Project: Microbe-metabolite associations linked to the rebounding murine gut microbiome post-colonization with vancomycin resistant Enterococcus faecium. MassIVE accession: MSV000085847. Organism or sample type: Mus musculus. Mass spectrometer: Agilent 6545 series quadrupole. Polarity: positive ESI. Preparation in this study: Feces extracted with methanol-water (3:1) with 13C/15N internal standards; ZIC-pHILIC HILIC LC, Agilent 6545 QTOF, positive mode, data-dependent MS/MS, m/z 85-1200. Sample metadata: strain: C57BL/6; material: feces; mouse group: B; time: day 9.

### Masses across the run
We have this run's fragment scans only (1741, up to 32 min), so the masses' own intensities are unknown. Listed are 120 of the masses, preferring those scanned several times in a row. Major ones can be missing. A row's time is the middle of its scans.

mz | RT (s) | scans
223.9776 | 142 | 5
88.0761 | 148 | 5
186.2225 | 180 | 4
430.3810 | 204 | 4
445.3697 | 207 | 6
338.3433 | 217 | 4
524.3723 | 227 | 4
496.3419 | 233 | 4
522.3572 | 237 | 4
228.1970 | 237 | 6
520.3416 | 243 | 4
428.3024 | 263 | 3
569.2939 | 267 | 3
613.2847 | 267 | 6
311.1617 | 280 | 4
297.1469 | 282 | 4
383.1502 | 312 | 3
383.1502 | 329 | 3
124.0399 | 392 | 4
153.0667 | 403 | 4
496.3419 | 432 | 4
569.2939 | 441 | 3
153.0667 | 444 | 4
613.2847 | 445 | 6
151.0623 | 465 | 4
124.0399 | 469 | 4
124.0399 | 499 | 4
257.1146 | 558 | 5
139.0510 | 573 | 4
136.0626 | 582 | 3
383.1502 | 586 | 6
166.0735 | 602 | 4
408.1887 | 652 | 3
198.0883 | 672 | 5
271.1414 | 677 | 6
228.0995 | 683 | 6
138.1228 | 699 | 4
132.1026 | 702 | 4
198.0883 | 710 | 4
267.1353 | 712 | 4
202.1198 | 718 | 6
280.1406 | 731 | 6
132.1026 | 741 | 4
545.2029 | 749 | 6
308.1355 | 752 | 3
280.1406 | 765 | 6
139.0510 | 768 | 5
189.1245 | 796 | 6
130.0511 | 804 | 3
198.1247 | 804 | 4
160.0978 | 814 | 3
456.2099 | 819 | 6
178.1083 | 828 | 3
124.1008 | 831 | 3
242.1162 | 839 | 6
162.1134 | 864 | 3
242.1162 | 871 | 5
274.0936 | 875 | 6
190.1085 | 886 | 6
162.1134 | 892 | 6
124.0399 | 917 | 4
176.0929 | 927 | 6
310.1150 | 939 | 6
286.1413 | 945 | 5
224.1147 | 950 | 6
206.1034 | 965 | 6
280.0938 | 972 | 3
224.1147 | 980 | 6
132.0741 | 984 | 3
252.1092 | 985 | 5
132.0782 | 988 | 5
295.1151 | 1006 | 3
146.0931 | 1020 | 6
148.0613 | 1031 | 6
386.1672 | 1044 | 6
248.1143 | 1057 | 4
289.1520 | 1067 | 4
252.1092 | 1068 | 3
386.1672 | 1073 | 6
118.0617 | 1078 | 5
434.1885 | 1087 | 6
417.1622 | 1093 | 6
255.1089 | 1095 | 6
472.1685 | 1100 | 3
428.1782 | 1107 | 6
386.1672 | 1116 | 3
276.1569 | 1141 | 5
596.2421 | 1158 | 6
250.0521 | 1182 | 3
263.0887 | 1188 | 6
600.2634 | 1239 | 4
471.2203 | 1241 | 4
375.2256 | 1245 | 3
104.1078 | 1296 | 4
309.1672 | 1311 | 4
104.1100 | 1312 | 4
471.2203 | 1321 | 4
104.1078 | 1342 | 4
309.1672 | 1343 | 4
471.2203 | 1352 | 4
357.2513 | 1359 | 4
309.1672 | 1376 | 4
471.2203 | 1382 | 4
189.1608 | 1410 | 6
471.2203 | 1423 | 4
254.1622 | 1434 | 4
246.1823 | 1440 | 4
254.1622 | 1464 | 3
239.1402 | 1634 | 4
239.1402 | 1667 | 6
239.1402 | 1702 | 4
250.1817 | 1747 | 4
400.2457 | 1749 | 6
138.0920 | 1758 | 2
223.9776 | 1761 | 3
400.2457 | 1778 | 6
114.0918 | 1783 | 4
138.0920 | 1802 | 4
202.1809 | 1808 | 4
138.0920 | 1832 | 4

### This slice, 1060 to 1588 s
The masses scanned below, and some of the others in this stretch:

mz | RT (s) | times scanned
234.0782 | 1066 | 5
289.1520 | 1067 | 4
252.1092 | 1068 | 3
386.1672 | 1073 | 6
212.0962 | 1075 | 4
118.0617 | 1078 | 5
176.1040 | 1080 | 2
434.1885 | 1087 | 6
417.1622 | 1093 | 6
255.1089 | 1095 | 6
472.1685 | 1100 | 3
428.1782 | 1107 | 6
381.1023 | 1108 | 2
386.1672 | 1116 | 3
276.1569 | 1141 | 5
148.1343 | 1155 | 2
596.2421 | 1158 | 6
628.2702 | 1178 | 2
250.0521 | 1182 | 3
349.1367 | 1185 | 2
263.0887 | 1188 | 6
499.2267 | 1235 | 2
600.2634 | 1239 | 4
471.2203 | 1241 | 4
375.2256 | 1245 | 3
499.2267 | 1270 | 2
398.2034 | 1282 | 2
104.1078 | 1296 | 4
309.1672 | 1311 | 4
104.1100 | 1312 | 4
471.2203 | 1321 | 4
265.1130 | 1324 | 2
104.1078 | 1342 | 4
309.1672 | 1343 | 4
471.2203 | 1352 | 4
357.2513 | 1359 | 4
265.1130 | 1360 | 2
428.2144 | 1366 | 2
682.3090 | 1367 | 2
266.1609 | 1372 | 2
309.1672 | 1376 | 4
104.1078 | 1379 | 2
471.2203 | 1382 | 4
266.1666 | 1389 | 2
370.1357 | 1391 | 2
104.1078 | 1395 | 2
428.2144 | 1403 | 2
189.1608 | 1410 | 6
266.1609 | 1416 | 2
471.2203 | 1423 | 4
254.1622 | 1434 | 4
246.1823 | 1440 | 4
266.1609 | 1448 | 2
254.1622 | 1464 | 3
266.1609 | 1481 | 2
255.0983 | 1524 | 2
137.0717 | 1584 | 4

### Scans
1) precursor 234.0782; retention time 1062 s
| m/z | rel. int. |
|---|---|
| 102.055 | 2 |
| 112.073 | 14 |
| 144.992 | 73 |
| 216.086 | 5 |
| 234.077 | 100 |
C7H17NNaO4S+; most likely C7H17NO4S as [M+Na]+. No structure assigned. Confidence 0.98. Class: Organic sulfonic acids and derivatives.
Assigned peaks: 234.077 = precursor | 144.992 = C3H6NaO3S+ (loss of C4H11NO) | 112.073 = C4H11NNaO+ (loss of C3H6O3S)
Structure candidates for C7H17NO4S [M+Na]+, most likely first: C[N+](C)(CCO)CCCS(=O)(=O)[O-] 0.54 | something else 0.46

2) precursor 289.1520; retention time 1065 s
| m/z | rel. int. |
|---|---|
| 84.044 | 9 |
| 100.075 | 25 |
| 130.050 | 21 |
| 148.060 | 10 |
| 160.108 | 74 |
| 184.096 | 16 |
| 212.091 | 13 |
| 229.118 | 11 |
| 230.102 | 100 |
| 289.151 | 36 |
C11H21N4O5+; most likely C11H20N4O5 as [M+H]+. No structure assigned. Confidence 0.98. Class: Carboxylic acids and derivatives.
Assigned peaks: 289.151 = precursor | 230.102 = C10H16NO5+ (loss of CH5N3) | 229.118 = C10H17N2O4+ (loss of CH4N2O) | 212.091 = C10H14NO4+ (loss of CH7N3O) | 184.096 = C9H14NO3+ (loss of C2H7N3O2) | 160.108 = C6H14N3O2+ (loss of C5H7NO3) | 148.060 = C5H10NO4+ (loss of C6H11N3O) | 130.050 = C5H8NO3+ (loss of C6H13N3O2) | 100.075 = C5H10NO+ (loss of C6H11N3O4) | 84.044 = C4H6NO+
Structure candidates for C11H20N4O5 [M+H]+, most likely first: N=C(N)NCCCCC(=O)NC(CCC(=O)O)C(=O)O (in silico) 0.21 | something else 0.79

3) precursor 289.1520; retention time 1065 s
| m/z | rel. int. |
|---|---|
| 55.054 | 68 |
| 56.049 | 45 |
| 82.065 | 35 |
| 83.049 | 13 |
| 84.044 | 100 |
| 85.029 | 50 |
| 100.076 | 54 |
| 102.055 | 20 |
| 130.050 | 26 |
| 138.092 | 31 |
C11H21N4O5+; most likely C11H20N4O5 as [M+H]+. No structure assigned. Confidence 0.98. Class: Carboxylic acids and derivatives.
Assigned peaks: 138.092 = C8H12NO+ (loss of C3H9N3O4) | 130.050 = C5H8NO3+ (loss of C6H13N3O2) | 102.055 = C4H8NO2+ (loss of C7H13N3O3) | 100.076 = C5H10NO+ (loss of C6H11N3O4) | 85.029 = C4H5O2+ | 84.044 = C4H6NO+ | 83.049 = C5H7O+ | 82.065 = C5H8N+ | 56.049 = C3H6N+ | 55.054 = C4H7+
Structure candidates for C11H20N4O5 [M+H]+, most likely first: N=C(N)NCCCCC(=O)NC(CCC(=O)O)C(=O)O (in silico) 0.22 | something else 0.78

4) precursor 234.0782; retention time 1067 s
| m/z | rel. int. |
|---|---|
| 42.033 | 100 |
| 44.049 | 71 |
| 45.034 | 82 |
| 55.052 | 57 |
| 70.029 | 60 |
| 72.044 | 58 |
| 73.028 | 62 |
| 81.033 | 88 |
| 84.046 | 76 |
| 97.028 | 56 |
The ion is C7H17NNaO4S+. This ion alone may not settle the call. Confidence 0.93.
Assigned peaks: 97.028 = C5H5O2+ | 81.033 = C5H5O+ | 73.028 = C3H5O2+ | 72.044 = C3H6NO+ | 70.029 = C3H4NO+ | 45.034 = C2H5O+ (loss of C5H12NNaO3S) | 44.049 = C2H6N+ (loss of C5H11NaO4S) | 42.033 = C2H4N+

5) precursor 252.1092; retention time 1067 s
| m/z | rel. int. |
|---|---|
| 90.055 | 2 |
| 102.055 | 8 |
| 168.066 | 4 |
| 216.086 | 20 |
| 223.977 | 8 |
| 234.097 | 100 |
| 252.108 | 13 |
C9H18NO7+; most likely C9H17NO7 as [M+H]+. No structure assigned. Confidence 0.98. Class: Carboxylic acids and derivatives.
Assigned peaks: 252.108 = precursor | 234.097 = C9H16NO6+ (loss of H2O) | 216.086 = C9H14NO5+ (loss of 2 H2O) | 102.055 = C4H8NO2+ (loss of C5H10O5)
Structure candidates for C9H17NO7 [M+H]+, most likely first: N-(1-Deoxy-1-fructosyl)alanine, CC(NCC1(O)OC(CO)C(O)C1O)C(=O)O 0.11 | N-(1-deoxy-fructopyranos-1-yl)-alanine betaine, CC(NCC1(O)OCC(O)C(O)C1O)C(=O)O 0.11 | CC(NC(C=O)C(O)C(O)C(O)CO)C(=O)O 0.11 | CC(NCC(=O)C(O)C(O)C(O)CO)C(=O)O 0.04 | something else 0.63

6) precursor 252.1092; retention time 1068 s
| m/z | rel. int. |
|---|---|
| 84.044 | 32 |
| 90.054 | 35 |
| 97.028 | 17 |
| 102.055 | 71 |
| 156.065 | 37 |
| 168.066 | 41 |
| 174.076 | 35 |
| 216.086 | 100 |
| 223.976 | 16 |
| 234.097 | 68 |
C9H18NO7+; most likely C9H17NO7 as [M+H]+. No structure assigned. Confidence 0.99.
Assigned peaks: 234.097 = C9H16NO6+ (loss of H2O) | 216.086 = C9H14NO5+ (loss of 2 H2O) | 174.076 = C7H12NO4+ (loss of C2H6O3) | 168.066 = C8H10NO3+ | 156.065 = C7H10NO3+ | 102.055 = C4H8NO2+ (loss of C5H10O5) | 97.028 = C5H5O2+ | 90.054 = C3H8NO2+ (loss of C6H10O5) | 84.044 = C4H6NO+ (loss of C5H12O6)

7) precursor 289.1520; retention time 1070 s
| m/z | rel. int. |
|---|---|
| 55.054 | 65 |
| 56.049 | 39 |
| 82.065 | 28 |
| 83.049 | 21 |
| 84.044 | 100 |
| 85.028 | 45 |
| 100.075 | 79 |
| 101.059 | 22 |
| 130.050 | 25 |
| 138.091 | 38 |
C11H21N4O5+; most likely C11H20N4O5 as [M+H]+. No structure assigned. Confidence 0.98. Class: Carboxylic acids and derivatives.
Assigned peaks: 138.091 = C8H12NO+ (loss of C3H9N3O4) | 130.050 = C5H8NO3+ (loss of C6H13N3O2) | 101.059 = C5H9O2+ (loss of C6H12N4O3) | 100.075 = C5H10NO+ (loss of C6H11N3O4) | 85.028 = C4H5O2+ | 84.044 = C4H6NO+ | 83.049 = C5H7O+ | 82.065 = C5H8N+ | 56.049 = C3H6N+ | 55.054 = C4H7+
Structure candidates for C11H20N4O5 [M+H]+, most likely first: N=C(N)NCCCCC(=O)NC(CCC(=O)O)C(=O)O (in silico) 0.22 | something else 0.78

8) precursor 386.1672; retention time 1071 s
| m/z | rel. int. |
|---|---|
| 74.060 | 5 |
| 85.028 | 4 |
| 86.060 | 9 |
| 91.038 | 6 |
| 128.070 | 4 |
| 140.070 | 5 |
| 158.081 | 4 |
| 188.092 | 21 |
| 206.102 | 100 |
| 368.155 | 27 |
The ion is C14H28NO11+. Confidence 1.00. Class: Organooxygen compounds.
Assigned peaks: 368.155 = C14H26NO10+ (loss of H2O) | 206.102 = C8H16NO5+ (loss of C6H12O6) | 188.092 = C8H14NO4+ (loss of C6H14O7) | 158.081 = C7H12NO3+ | 140.070 = C7H10NO2+ | 128.070 = C6H10NO2+ | 91.038 = C3H7O3+ | 86.060 = C4H8NO+ | 85.028 = C4H5O2+ | 74.060 = C3H8NO+

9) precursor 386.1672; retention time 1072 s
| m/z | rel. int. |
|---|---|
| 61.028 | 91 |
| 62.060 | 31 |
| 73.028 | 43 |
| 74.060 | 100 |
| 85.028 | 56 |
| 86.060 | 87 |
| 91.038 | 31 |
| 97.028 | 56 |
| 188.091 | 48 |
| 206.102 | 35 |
C14H28NO11+; most likely C14H27NO11 as [M+H]+. No structure assigned. Confidence 0.97. Class: Organooxygen compounds.
Assigned peaks: 206.102 = C8H16NO5+ (loss of C6H12O6) | 188.091 = C8H14NO4+ (loss of C6H14O7) | 97.028 = C5H5O2+ | 91.038 = C3H7O3+ | 86.060 = C4H8NO+ | 85.028 = C4H5O2+ | 74.060 = C3H8NO+ | 73.028 = C3H5O2+ | 62.060 = C2H8NO+ | 61.028 = C2H5O2+
Structure candidates for C14H27NO11 [M+H]+, most likely first: OCCNCC1(O)OCC(O)C(OC2OC(CO)C(O)C(O)C2O)C1O (in silico) 0.09 | NCCOC1OC(COC2OC(CO)C(O)C(O)C2O)C(O)C(O)C1O 0.05 | OCC1OC(NCCOC2OC(CO)C(O)C(O)C2O)C(O)C(O)C1O 0.04 | OCCNC1OC(CO)C(OC2OC(CO)C(O)C(O)C2O)C(O)C1O 0.04 | OCCNCC1(O)OCC(O)C(O)C1OC1OC(CO)C(O)C(O)C1O (in silico) 0.03 | something else 0.75

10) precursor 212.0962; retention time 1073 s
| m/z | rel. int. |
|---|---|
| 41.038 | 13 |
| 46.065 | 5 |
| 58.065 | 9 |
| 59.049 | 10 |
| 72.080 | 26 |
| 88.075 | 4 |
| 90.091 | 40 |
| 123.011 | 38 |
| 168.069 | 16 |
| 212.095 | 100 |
The ion is C7H18NO4S+. Confidence 1.00. Class: Organic sulfonic acids and derivatives.
Assigned peaks: 212.095 = precursor | 168.069 = C5H14NO3S+ (loss of C2H4O) | 123.011 = C3H7O3S+ (loss of C4H11NO) | 90.091 = C4H12NO+ (loss of C3H6O3S) | 88.075 = C4H10NO+ (loss of C3H8O3S) | 72.080 = C4H10N+ (loss of C3H8O4S) | 59.049 = C3H7O+ (loss of C4H11NO3S) | 58.065 = C3H8N+ (loss of C4H10O4S) | 46.065 = C2H8N+ (loss of C5H10O4S) | 41.038 = C3H5+

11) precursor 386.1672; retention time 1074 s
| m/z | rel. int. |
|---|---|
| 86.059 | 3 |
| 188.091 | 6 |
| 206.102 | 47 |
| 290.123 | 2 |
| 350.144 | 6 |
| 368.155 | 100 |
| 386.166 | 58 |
C14H28NO11+; most likely C14H27NO11 as [M+H]+. No structure assigned. Confidence 0.99. Class: Organooxygen compounds.
Assigned peaks: 386.166 = precursor | 368.155 = C14H26NO10+ (loss of H2O) | 350.144 = C14H24NO9+ (loss of 2 H2O) | 206.102 = C8H16NO5+ (loss of C6H12O6) | 188.091 = C8H14NO4+ (loss of C6H14O7)
Structure candidates for C14H27NO11 [M+H]+, most likely first: NCCOC1C(O)OC(CO)C(OC2OC(CO)C(O)C(O)C2O)C1O 0.15 | OCCNC1OC(CO)C(OC2OC(CO)C(O)C(O)C2O)C(O)C1O 0.03 | something else 0.82

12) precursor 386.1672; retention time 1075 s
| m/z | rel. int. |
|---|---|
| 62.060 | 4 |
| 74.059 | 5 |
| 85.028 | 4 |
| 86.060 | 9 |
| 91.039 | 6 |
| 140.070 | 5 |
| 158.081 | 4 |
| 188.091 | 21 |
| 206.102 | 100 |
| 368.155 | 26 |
The ion is C14H28NO11+. Confidence 1.00. Class: Organooxygen compounds.
Assigned peaks: 368.155 = C14H26NO10+ (loss of H2O) | 206.102 = C8H16NO5+ (loss of C6H12O6) | 188.091 = C8H14NO4+ (loss of C6H14O7) | 158.081 = C7H12NO3+ | 140.070 = C7H10NO2+ | 91.039 = C3H7O3+ | 86.060 = C4H8NO+ | 85.028 = C4H5O2+ | 74.059 = C3H8NO+ | 62.060 = C2H8NO+

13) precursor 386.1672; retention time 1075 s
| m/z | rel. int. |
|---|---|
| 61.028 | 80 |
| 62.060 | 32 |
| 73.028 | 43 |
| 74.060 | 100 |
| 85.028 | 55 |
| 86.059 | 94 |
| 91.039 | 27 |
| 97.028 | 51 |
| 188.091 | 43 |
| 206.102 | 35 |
C14H28NO11+; most likely C14H27NO11 as [M+H]+. No structure assigned. Confidence 0.97. Class: Organooxygen compounds.
Assigned peaks: 206.102 = C8H16NO5+ (loss of C6H12O6) | 188.091 = C8H14NO4+ (loss of C6H14O7) | 97.028 = C5H5O2+ | 91.039 = C3H7O3+ | 86.059 = C4H8NO+ | 85.028 = C4H5O2+ | 74.060 = C3H8NO+ | 73.028 = C3H5O2+ | 62.060 = C2H8NO+ | 61.028 = C2H5O2+
Structure candidates for C14H27NO11 [M+H]+, most likely first: OCCNCC1(O)OCC(O)C(OC2OC(CO)C(O)C(O)C2O)C1O (in silico) 0.09 | NCCOC1OC(COC2OC(CO)C(O)C(O)C2O)C(O)C(O)C1O 0.05 | OCC1OC(NCCOC2OC(CO)C(O)C(O)C2O)C(O)C(O)C1O 0.04 | OCCNC1OC(CO)C(OC2OC(CO)C(O)C(O)C2O)C(O)C1O 0.04 | OCCNCC1(O)OCC(O)C(O)C1OC1OC(CO)C(O)C(O)C1O (in silico) 0.03 | something else 0.75

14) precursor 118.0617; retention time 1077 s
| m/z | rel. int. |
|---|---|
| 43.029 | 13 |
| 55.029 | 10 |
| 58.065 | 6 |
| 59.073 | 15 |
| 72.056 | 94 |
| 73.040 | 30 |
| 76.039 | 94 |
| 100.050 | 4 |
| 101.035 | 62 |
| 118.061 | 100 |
C3H8N3O2+; most likely C3H7N3O2 as [M+H]+. No structure assigned. Confidence 1.00. Class: Carboxylic acids and derivatives.
Assigned peaks: 118.061 = precursor | 101.035 = C3H5N2O2+ (loss of NH3) | 100.050 = C3H6N3O+ (loss of H2O) | 76.039 = C2H6NO2+ (loss of CH2N2) | 73.040 = C2H5N2O+ (loss of CH3NO) | 55.029 = C2H3N2+ (loss of CH5NO2)

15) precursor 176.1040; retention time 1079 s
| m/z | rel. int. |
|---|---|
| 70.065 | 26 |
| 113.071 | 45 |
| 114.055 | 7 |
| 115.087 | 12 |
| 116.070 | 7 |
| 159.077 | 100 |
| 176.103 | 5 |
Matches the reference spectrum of Citrulline. Formula C6H13N3O3, ion [M+H]+, structure N=C(O)NCCCC(N)C(=O)O. Compound class: Carboxylic acids and derivatives.
Assigned peaks: 176.103 = precursor | 159.077 = C6H11N2O3+ (loss of NH3) | 116.070 = C5H10NO2+ from *CCCC(N)C(=O)O | 115.087 = C5H11N2O+ (loss of CH3NO2) | 114.055 = C5H8NO2+ (loss of CH6N2O) | 113.071 = C5H9N2O+ (loss of CH5NO2) | 70.065 = C4H8N+ (loss of C2H6N2O3)

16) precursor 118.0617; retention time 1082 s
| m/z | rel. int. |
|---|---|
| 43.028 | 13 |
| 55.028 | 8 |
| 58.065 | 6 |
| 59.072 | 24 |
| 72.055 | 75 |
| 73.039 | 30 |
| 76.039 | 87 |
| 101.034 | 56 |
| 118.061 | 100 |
C3H8N3O2+; most likely C3H7N3O2 as [M+H]+. No structure assigned. Confidence 1.00. Class: Carboxylic acids and derivatives.
Assigned peaks: 118.061 = precursor | 101.034 = C3H5N2O2+ (loss of NH3) | 76.039 = C2H6NO2+ (loss of CH2N2) | 73.039 = C2H5N2O+ (loss of CH3NO) | 55.028 = C2H3N2+ (loss of CH5NO2)

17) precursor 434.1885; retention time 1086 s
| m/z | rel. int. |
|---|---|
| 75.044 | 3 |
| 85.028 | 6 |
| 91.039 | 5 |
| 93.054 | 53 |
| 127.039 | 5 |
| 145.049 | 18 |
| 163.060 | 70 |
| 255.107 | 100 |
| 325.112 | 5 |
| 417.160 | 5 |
C15H32NO13+; most likely C15H28O13 as [M+NH4]+. No structure assigned. Confidence 0.95. Class: Glycerolipids.
Assigned peaks: 417.160 = C15H29O13+ (loss of NH3) | 325.112 = C12H21O10+ | 255.107 = C9H19O8+ (loss of C6H13NO5) | 163.060 = C6H11O5+ | 145.049 = C6H9O4+ | 127.039 = C6H7O3+ | 93.054 = C3H9O3+ | 91.039 = C3H7O3+ | 85.028 = C4H5O2+
Structure candidates for C15H28O13 [M+NH4]+, most likely first: OCC(O)COC1OC(COC2OC(CO)C(O)C(O)C2O)C(O)C(O)C1O 0.09 | OCC1OC(OCC(O)COC2OC(CO)C(O)C(O)C2O)C(O)C(O)C1O 0.05 | 2-(D-glucopyranosyloxy)-3-hydroxypropyl D-galactopyranoside, OCC(COC1OC(CO)C(O)C(O)C1O)OC1OC(CO)C(O)C(O)C1O 0.04 | something else 0.82

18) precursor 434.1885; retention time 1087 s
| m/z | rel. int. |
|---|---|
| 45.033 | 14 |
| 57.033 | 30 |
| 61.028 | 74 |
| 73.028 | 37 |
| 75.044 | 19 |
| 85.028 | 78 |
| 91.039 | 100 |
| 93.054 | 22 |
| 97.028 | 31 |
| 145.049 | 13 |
C15H32NO13+; most likely C15H28O13 as [M+NH4]+. No structure assigned. Confidence 0.97. Class: Glycerolipids.
Assigned peaks: 145.049 = C6H9O4+ | 97.028 = C5H5O2+ | 93.054 = C3H9O3+ | 91.039 = C3H7O3+ | 85.028 = C4H5O2+ | 75.044 = C3H7O2+ | 73.028 = C3H5O2+ | 61.028 = C2H5O2+ | 57.033 = C3H5O+ | 45.033 = C2H5O+

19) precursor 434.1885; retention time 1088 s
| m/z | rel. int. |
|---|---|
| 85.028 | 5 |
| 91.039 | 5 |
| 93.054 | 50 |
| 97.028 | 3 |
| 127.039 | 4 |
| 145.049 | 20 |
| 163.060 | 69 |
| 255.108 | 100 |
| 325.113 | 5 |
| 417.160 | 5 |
C15H32NO13+; most likely C15H28O13 as [M+NH4]+. No structure assigned. Confidence 0.94. Class: Glycerolipids.
Assigned peaks: 417.160 = C15H29O13+ (loss of NH3) | 325.113 = C12H21O10+ | 255.108 = C9H19O8+ (loss of C6H13NO5) | 163.060 = C6H11O5+ | 145.049 = C6H9O4+ | 93.054 = C3H9O3+ | 91.039 = C3H7O3+ | 85.028 = C4H5O2+
Structure candidates for C15H28O13 [M+NH4]+, most likely first: OCC(O)COC1OC(COC2OC(CO)C(O)C(O)C2O)C(O)C(O)C1O 0.09 | OCC1OC(OCC(O)COC2OC(CO)C(O)C(O)C2O)C(O)C(O)C1O 0.05 | 2-(D-glucopyranosyloxy)-3-hydroxypropyl D-galactopyranoside, OCC(COC1OC(CO)C(O)C(O)C1O)OC1OC(CO)C(O)C(O)C1O 0.04 | something else 0.82

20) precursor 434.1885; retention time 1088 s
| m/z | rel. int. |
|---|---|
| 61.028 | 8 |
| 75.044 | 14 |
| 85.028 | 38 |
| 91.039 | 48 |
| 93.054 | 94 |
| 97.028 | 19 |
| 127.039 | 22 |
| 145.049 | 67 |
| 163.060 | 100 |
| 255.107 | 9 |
C15H32NO13+; most likely C15H28O13 as [M+NH4]+. No structure assigned. Confidence 0.99. Class: Glycerolipids.
Assigned peaks: 255.107 = C9H19O8+ (loss of C6H13NO5) | 163.060 = C6H11O5+ | 145.049 = C6H9O4+ | 127.039 = C6H7O3+ | 97.028 = C5H5O2+ | 93.054 = C3H9O3+ | 91.039 = C3H7O3+ | 85.028 = C4H5O2+ | 75.044 = C3H7O2+ | 61.028 = C2H5O2+
Structure candidates for C15H28O13 [M+NH4]+, most likely first: OCC(O)COC1OC(COC2OC(CO)C(O)C(O)C2O)C(O)C(O)C1O 0.09 | OCC1OC(OCC(O)COC2OC(CO)C(O)C(O)C2O)C(O)C(O)C1O 0.05 | 2-(D-glucopyranosyloxy)-3-hydroxypropyl D-galactopyranoside, OCC(COC1OC(CO)C(O)C(O)C1O)OC1OC(CO)C(O)C(O)C1O 0.04 | something else 0.82

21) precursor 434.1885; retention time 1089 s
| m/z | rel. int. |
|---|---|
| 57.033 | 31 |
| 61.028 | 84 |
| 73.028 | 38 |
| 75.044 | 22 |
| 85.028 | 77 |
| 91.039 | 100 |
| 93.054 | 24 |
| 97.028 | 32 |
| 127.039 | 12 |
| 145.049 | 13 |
C15H32NO13+; most likely C15H28O13 as [M+NH4]+. No structure assigned. Confidence 0.97. Class: Glycerolipids.
Assigned peaks: 145.049 = C6H9O4+ | 127.039 = C6H7O3+ | 97.028 = C5H5O2+ | 93.054 = C3H9O3+ | 91.039 = C3H7O3+ | 85.028 = C4H5O2+ | 75.044 = C3H7O2+ | 73.028 = C3H5O2+ | 61.028 = C2H5O2+ | 57.033 = C3H5O+

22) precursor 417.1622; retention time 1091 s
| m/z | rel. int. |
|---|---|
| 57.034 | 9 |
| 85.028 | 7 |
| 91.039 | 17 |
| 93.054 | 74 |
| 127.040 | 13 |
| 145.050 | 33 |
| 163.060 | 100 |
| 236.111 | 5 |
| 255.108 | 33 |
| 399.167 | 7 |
C15H29O13+; most likely C15H28O13 as [M+H]+. No structure assigned. Confidence 0.96. Class: Glycerolipids.
Assigned peaks: 255.108 = C9H19O8+ (loss of C6H10O5) | 163.060 = C6H11O5+ | 145.050 = C6H9O4+ | 93.054 = C3H9O3+ | 91.039 = C3H7O3+ | 85.028 = C4H5O2+ | 57.034 = C3H5O+

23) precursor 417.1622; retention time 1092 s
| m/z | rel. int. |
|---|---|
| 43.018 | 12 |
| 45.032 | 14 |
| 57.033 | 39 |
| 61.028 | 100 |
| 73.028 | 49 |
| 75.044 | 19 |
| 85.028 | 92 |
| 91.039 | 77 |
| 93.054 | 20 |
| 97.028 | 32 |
C15H29O13+; most likely C15H28O13 as [M+H]+. No structure assigned. Confidence 0.96. Class: Glycerolipids.
Assigned peaks: 97.028 = C5H5O2+ | 93.054 = C3H9O3+ | 91.039 = C3H7O3+ | 85.028 = C4H5O2+ | 75.044 = C3H7O2+ | 73.028 = C3H5O2+ | 61.028 = C2H5O2+ | 57.033 = C3H5O+ | 43.018 = C2H3O+

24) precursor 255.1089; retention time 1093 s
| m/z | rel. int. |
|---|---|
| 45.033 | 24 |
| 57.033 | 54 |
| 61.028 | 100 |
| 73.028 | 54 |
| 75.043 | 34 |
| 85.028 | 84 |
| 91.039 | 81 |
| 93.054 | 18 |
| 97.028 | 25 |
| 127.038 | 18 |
Precursor ion composition C9H19O8+; no structure assigned.
Assigned peaks: 127.038 = C6H7O3+ | 97.028 = C5H5O2+ | 93.054 = C3H9O3+ (loss of C6H10O5) | 91.039 = C3H7O3+ (loss of C6H12O5) | 85.028 = C4H5O2+ | 75.043 = C3H7O2+ (loss of C6H12O6) | 73.028 = C3H5O2+ (loss of C6H14O6) | 61.028 = C2H5O2+ (loss of C7H14O6) | 57.033 = C3H5O+ (loss of C6H14O7) | 45.033 = C2H5O+

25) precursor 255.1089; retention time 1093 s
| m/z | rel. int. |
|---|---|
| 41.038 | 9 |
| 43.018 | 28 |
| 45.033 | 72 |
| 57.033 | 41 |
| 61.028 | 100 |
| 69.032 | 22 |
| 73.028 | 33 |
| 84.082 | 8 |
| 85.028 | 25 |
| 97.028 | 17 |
C9H19O8+; most likely C9H18O8 as [M+H]+. No structure assigned. Confidence 0.97.
Assigned peaks: 97.028 = C5H5O2+ | 85.028 = C4H5O2+ | 73.028 = C3H5O2+ (loss of C6H14O6) | 61.028 = C2H5O2+ (loss of C7H14O6) | 57.033 = C3H5O+ (loss of C6H14O7) | 45.033 = C2H5O+ | 43.018 = C2H3O+ | 41.038 = C3H5+
Structure candidates for C9H18O8 [M+H]+, most likely first: OCC(O)COC1OC(CO)C(O)C(O)C1O 0.36 | 2-(alpha-galactosyl)glycerol, OCC(CO)OC1OC(CO)C(O)C(O)C1O 0.19 | 1-O-glyceryl beta-galactofuranoside, OCC(O)COC1OC(C(O)CO)C(O)C1O 0.04 | 2-methoxy-6-(1,2,3-trihydroxypropyl)oxane-3,4,5-triol, COC1OC(C(O)C(O)CO)C(O)C(O)C1O 0.03 | something else 0.38

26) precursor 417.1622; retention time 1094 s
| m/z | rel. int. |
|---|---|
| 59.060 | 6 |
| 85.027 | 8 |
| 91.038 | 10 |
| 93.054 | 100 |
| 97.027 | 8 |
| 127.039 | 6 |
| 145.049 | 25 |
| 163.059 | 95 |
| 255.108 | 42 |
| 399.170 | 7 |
C15H29O13+; most likely C15H28O13 as [M+H]+. No structure assigned. Confidence 0.95. Class: Glycerolipids.
Assigned peaks: 163.059 = C6H11O5+ | 145.049 = C6H9O4+ | 127.039 = C6H7O3+ | 97.027 = C5H5O2+ | 93.054 = C3H9O3+ | 91.038 = C3H7O3+ | 85.027 = C4H5O2+

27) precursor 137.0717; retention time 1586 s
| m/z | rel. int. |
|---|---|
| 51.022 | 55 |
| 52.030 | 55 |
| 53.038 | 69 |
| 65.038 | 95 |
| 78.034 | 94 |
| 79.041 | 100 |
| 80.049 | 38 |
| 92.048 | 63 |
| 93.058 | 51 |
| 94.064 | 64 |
The ion is C7H9N2O+. Confidence 1.00. Class: Pyridines and derivatives.
Assigned peaks: 94.064 = C6H8N+ (loss of HNCO) | 93.058 = C6H7N+• | 92.048 = C6H6N+ (loss of CH3NO) | 80.049 = C5H6N+ (loss of C2H3NO) | 79.041 = C5H5N+• | 78.034 = C5H4N+ (loss of C2H5NO) | 65.038 = C5H5+ (loss of C2H4N2O) | 53.038 = C4H5+ (loss of C3H4N2O) | 51.022 = C4H3+ (loss of C3H6N2O)
Structure candidates for C7H9N2O [M]+, most likely first: 1-Methylnicotinamide, C[n+]1cccc(C(N)=O)c1 0.28 | 1-methylpyridin-1-ium-4-carboxamide, C[n+]1ccc(C(N)=O)cc1 0.04 | something else 0.68

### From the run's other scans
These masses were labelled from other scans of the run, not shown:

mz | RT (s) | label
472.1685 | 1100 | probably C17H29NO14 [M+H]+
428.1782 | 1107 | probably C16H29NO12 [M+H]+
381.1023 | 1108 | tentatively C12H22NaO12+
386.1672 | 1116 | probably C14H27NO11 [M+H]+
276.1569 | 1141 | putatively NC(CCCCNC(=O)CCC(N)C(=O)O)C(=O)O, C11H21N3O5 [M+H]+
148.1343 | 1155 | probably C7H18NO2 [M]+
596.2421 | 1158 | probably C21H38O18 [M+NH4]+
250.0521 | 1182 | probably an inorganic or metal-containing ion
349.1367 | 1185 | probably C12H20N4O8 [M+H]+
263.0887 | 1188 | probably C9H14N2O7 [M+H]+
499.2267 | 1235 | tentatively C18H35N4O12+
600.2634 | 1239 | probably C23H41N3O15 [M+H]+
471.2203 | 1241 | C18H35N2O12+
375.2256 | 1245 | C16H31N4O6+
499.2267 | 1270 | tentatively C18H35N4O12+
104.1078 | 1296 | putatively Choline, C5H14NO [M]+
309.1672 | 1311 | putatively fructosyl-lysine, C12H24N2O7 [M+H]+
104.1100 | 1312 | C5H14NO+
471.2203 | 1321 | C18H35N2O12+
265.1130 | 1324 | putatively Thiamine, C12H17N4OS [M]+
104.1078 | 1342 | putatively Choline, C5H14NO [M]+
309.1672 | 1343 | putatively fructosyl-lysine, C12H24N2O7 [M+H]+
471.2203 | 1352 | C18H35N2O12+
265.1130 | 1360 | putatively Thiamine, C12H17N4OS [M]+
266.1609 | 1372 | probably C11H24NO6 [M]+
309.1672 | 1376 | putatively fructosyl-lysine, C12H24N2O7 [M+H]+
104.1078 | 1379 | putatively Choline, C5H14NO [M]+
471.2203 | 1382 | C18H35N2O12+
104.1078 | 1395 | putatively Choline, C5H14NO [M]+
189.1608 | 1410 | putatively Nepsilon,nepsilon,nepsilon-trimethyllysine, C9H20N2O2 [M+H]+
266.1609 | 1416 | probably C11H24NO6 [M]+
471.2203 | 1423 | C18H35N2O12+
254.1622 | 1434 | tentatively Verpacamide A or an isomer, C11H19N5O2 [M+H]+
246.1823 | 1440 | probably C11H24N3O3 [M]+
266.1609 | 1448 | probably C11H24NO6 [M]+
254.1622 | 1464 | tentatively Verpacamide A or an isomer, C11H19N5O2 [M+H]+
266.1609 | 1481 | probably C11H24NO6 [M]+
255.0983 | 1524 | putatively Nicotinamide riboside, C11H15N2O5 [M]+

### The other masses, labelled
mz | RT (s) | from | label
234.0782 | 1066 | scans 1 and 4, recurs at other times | probably C7H17NO4S [M+Na]+ (perhaps background, or a peak's tail)
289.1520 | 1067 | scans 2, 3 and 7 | probably C11H20N4O5 [M+H]+
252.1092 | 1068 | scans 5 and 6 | probably C9H17NO7 [M+H]+
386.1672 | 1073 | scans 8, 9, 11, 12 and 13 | probably C14H27NO11 [M+H]+
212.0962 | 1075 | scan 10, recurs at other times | C7H18NO4S+ (perhaps background, or a peak's tail)
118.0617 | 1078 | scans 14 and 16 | probably C3H7N3O2 [M+H]+
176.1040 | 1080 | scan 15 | putatively Citrulline, C6H13N3O3 [M+H]+
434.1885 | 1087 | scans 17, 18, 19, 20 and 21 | probably C15H28O13 [M+NH4]+
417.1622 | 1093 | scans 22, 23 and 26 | probably C15H28O13 [M+H]+
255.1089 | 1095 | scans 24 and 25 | probably C9H18O8 [M+H]+
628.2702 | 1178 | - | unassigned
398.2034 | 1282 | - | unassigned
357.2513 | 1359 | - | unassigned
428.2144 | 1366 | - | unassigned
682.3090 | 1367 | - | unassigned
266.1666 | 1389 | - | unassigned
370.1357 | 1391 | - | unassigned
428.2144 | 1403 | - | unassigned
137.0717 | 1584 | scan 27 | C7H9N2O+